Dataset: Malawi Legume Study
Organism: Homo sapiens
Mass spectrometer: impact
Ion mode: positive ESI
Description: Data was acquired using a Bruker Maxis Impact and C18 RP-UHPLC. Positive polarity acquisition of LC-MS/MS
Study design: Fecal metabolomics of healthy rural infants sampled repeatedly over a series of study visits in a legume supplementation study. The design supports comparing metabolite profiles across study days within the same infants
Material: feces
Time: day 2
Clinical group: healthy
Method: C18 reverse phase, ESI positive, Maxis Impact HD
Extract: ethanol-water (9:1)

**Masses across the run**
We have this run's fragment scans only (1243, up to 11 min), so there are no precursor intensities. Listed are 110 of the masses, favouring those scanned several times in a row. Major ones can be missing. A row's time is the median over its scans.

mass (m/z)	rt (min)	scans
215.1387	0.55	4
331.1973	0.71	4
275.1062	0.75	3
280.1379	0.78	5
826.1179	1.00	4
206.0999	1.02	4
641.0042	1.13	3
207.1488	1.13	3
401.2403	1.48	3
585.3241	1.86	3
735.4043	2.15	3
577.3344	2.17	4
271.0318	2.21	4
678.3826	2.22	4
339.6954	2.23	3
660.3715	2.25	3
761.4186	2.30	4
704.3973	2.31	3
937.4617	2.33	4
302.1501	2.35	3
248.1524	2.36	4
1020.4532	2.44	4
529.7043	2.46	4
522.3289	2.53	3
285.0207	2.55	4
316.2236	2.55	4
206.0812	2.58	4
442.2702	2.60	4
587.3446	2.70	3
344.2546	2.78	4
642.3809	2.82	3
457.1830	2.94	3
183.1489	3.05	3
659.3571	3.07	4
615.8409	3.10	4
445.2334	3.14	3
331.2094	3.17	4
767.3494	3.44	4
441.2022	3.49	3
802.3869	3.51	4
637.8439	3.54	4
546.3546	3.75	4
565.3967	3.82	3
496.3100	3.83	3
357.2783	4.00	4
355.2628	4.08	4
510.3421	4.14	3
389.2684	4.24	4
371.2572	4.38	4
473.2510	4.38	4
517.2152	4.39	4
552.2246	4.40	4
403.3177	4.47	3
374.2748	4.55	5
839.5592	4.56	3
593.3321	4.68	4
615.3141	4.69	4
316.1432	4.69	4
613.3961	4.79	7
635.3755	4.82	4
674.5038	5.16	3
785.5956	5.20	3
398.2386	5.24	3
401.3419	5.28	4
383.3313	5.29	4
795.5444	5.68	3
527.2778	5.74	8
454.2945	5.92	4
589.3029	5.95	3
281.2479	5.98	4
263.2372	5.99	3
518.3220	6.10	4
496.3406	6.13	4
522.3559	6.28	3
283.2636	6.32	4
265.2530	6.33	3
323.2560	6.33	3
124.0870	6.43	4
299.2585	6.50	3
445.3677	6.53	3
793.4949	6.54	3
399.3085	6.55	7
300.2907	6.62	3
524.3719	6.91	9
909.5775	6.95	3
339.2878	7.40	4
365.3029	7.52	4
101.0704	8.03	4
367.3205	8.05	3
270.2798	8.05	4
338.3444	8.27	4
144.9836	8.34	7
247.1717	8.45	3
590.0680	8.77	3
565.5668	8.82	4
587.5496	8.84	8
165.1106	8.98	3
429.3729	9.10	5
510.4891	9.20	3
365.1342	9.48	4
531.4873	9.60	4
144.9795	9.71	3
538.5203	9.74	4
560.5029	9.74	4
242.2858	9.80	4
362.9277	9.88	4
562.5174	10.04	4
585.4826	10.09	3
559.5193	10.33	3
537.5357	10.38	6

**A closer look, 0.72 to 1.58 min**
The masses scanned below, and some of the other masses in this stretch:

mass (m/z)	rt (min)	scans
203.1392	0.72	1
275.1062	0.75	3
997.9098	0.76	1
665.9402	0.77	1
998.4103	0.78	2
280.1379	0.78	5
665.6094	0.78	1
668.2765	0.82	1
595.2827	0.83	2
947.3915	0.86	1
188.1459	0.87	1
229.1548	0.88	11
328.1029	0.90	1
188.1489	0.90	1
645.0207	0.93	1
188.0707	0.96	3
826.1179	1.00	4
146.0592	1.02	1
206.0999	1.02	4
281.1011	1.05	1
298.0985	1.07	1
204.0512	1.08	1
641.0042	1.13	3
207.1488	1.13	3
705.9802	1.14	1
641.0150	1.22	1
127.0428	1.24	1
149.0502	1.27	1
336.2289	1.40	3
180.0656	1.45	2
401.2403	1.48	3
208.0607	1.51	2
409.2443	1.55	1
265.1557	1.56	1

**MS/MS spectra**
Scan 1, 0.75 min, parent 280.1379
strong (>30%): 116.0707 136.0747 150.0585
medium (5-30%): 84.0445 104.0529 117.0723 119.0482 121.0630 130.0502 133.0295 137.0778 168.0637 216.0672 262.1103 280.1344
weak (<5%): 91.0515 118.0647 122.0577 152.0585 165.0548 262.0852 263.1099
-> Fragments with one fitting formula: 130.0502 C5H8NO3+, 116.0707 C5H10NO2+, 84.0445 C4H6NO+.

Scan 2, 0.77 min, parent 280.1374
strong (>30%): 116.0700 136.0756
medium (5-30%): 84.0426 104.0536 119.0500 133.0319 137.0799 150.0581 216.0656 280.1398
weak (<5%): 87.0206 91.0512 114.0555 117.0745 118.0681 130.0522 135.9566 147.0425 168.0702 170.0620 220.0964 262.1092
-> Tentative formulas, best first: C11H22NO7+ 0.25; C15H22NO2S+ 0.23. Fragments with one fitting formula: 116.0700 C5H10NO2+.

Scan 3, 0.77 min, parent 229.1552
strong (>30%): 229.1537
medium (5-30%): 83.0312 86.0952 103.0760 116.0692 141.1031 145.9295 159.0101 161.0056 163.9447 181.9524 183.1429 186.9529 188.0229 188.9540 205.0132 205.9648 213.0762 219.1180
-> The ion is C11H21N2O3+. A better scan would help confirm this.

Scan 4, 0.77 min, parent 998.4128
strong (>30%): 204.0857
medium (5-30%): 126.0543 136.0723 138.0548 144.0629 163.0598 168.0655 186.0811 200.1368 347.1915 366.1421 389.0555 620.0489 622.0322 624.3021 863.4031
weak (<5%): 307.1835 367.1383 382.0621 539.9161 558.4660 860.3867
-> Fragments with one fitting formula: 168.0655 C8H10NO3+, 138.0548 C7H8NO2+.

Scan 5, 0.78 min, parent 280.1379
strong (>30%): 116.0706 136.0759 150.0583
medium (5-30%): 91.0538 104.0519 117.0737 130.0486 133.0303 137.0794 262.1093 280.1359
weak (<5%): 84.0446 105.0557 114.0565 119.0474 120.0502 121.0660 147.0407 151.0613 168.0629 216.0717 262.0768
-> Fragments with one fitting formula: 136.0759 C8H10NO+, 116.0706 C5H10NO2+, 91.0538 C7H7+.

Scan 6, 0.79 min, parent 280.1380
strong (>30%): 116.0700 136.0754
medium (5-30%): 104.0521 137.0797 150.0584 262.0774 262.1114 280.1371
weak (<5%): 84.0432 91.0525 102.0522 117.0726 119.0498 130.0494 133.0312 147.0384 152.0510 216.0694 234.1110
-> Tentative formulas, best first: C11H22NO7+ 0.43. Fragments with one fitting formula: 116.0700 C5H10NO2+.

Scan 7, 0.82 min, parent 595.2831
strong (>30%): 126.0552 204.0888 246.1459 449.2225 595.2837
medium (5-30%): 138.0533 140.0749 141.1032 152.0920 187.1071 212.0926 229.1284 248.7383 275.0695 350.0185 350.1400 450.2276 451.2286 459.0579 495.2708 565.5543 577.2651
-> Losses from the precursor: C6H10O4 to 449.2225. Fragments with one fitting formula: 126.0552 C6H8NO2+.

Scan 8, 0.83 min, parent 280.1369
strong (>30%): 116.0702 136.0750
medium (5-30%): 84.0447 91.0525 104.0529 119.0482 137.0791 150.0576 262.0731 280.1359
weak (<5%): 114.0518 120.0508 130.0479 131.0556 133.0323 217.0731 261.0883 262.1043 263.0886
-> Tentative formulas, best first: C15H22NO2S+ 0.48. Fragments with one fitting formula: 116.0702 C5H10NO2+, 84.0447 C4H6NO+.

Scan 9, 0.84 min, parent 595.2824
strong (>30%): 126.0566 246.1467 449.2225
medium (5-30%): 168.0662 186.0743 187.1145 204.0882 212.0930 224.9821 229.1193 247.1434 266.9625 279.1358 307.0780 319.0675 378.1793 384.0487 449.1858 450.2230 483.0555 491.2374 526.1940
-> Losses from the precursor: C6H10O4 to 449.2225. Fragments with one fitting formula: 168.0662 C8H10NO3+.

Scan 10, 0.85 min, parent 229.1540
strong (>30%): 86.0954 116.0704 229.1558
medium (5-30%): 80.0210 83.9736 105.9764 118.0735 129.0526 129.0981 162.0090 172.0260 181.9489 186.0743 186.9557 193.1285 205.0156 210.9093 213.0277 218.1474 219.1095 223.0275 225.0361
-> C11H21N2O3+; most likely C11H20N2O3 as [M+H]+. No structure assigned.
Chance of each structure for C11H20N2O3 [M+H]+:
  H-Ile-Pro-OH, CCC(C)C(N)C(=O)N1CCCC1C(=O)O 22%
  Leucylproline, CC(C)CC(N)C(=O)N1CCCC1C(=O)O 21%
  none of these 57%
Fragment ions:
  86.0954 C5H12N+
  116.0704 C5H10NO2+
  229.1558 precursor

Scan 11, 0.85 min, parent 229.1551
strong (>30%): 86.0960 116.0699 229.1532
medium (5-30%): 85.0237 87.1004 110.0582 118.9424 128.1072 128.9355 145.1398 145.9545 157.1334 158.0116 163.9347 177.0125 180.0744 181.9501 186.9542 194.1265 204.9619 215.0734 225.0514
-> C11H21N2O3+; most likely C11H20N2O3 as [M+H]+. No structure assigned.
Chance of each structure for C11H20N2O3 [M+H]+:
  H-Ile-Pro-OH, CCC(C)C(N)C(=O)N1CCCC1C(=O)O 10%
  Leucylproline, CC(C)CC(N)C(=O)N1CCCC1C(=O)O 7%
  none of these 83%
Fragment ions:
  86.0960 C5H12N+
  116.0699 C5H10NO2+
  128.1072 C7H14NO+
  157.1334 C8H17N2O+ (loss of C3H4O2)
  229.1532 precursor

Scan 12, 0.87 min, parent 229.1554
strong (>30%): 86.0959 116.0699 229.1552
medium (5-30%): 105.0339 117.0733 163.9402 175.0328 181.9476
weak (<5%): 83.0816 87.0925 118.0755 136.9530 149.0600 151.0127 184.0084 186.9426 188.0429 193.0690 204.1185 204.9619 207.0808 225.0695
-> C11H21N2O3+; most likely C11H20N2O3 as [M+H]+. No structure assigned. A better scan would help confirm this.
Chance of each structure for C11H20N2O3 [M+H]+:
  H-Ile-Pro-OH, CCC(C)C(N)C(=O)N1CCCC1C(=O)O 17%
  Leucylproline, CC(C)CC(N)C(=O)N1CCCC1C(=O)O 13%
  none of these 70%
Fragment ions:
  86.0959 C5H12N+
  105.0339 C7H5O+
  116.0699 C5H10NO2+
  229.1552 precursor

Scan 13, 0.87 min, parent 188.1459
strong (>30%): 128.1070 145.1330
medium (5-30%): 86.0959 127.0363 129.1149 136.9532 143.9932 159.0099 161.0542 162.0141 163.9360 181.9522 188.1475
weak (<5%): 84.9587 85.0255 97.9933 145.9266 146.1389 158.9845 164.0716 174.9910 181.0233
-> Fragments with one fitting formula: 86.0959 C5H12N+.

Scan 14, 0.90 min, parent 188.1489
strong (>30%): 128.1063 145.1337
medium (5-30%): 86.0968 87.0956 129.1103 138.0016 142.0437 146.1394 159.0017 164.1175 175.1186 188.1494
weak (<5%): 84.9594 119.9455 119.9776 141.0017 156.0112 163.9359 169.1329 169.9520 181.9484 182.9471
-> Fragments with one fitting formula: 145.1337 C7H17N2O+, 86.0968 C5H12N+.

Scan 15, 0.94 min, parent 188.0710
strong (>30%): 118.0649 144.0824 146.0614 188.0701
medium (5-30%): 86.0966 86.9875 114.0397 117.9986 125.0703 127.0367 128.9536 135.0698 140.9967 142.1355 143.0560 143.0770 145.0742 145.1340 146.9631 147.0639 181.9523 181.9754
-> The ion is C11H10NO2+.

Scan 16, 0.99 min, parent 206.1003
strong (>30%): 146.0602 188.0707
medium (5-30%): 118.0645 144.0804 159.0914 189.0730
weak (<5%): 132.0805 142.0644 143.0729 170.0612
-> Fragments with one fitting formula: 144.0804 C10H10N+, 118.0645 C8H8N+.

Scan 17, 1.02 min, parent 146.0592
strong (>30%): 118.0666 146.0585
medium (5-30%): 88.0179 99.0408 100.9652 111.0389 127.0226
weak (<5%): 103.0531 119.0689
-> Tentative composition C9H8NO+. A better scan would help confirm this.

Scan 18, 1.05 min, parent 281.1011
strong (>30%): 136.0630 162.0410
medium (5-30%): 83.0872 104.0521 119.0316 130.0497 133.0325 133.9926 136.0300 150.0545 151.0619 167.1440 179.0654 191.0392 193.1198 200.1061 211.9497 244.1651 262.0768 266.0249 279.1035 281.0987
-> C10H13N6O4+; most likely C10H12N6O4 as [M+H]+. No structure assigned. A better scan would help confirm this.
Chance of each structure for C10H12N6O4 [M+H]+:
  3-hydroxy-2-(7H-purin-6-ylcarbamoylamino)butanoic acid, CC(O)C(NC(=O)Nc1ncnc2nc[nH]c12)C(=O)O 25%
  5-(6-aminopurin-9-yl)-3,4-dihydroxyoxolane-2-carboxamide, NC(=O)C1OC(n2cnc3c(N)ncnc32)C(O)C1O 5%
  CC(O)C(NC(=O)Nc1ncnc2[nH]ncc12)C(=O)O 3%
  none of these 67%
Fragment ions:
  130.0497 C5H8NO3+
  136.0630 C7H8N2O+•
  151.0619 C6H7N4O+
  162.0410 C6H4N5O+
  193.1198 C8H13N6+ (loss of C2O4)
  281.0987 precursor

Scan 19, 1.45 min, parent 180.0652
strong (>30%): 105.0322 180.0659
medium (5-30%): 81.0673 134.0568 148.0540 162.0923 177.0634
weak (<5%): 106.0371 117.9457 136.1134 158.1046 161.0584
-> The ion is C9H10NO3+. A better scan would help confirm this.
Fragment ions:
  105.0322 C7H5O+ (loss of C2H5NO2)
  180.0659 precursor

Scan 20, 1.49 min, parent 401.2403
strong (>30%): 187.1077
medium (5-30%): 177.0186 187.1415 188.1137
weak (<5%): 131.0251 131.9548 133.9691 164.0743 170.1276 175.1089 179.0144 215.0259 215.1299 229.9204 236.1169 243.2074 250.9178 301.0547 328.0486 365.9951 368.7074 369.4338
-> Tentative composition C18H33N4O6+.
Fragment ions:
  177.0186 C9H5O4+
  187.1077 C8H15N2O3+

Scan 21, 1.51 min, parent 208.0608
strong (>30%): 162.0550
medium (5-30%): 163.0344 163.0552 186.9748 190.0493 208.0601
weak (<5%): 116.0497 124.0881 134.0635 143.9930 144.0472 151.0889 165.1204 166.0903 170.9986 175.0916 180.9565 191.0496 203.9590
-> C10H10NO4+; most likely C10H9NO4 as [M+H]+. No structure assigned. A better scan would help confirm this.
Fragment ions:
  162.0550 C9H8NO2+ (loss of CH2O2)
  190.0493 C10H8NO3+ (loss of H2O)
  208.0601 precursor

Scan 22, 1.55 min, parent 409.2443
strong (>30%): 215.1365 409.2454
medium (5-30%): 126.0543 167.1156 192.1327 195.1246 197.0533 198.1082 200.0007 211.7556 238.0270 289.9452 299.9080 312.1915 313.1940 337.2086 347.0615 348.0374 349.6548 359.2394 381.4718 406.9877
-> The ion is C20H33N4O5+. A better scan would help confirm this.

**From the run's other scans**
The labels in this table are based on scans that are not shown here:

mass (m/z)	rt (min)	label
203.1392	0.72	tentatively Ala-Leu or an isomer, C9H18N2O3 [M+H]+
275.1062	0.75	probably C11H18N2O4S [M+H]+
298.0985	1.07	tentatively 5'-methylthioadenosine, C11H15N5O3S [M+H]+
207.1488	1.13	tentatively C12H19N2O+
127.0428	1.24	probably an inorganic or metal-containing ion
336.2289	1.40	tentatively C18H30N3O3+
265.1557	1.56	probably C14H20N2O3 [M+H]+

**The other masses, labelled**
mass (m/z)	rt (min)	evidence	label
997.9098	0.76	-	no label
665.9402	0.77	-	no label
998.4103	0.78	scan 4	no label
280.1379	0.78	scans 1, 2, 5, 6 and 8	no label
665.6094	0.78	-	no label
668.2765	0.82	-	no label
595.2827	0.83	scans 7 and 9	no label
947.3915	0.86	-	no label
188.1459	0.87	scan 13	no label
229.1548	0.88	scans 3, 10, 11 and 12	probably C11H20N2O3 [M+H]+
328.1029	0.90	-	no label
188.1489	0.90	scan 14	no label
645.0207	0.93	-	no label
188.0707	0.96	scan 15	probably C11H10NO2+
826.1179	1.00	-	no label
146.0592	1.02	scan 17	tentatively C9H8NO+
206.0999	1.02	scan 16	no label
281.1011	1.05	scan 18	probably C10H12N6O4 [M+H]+
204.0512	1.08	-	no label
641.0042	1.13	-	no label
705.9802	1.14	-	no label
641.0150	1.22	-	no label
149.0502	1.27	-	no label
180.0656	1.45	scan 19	probably C9H10NO3+
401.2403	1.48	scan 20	tentatively C18H33N4O6+
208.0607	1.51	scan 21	probably C10H9NO4 [M+H]+
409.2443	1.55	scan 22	probably C20H33N4O5+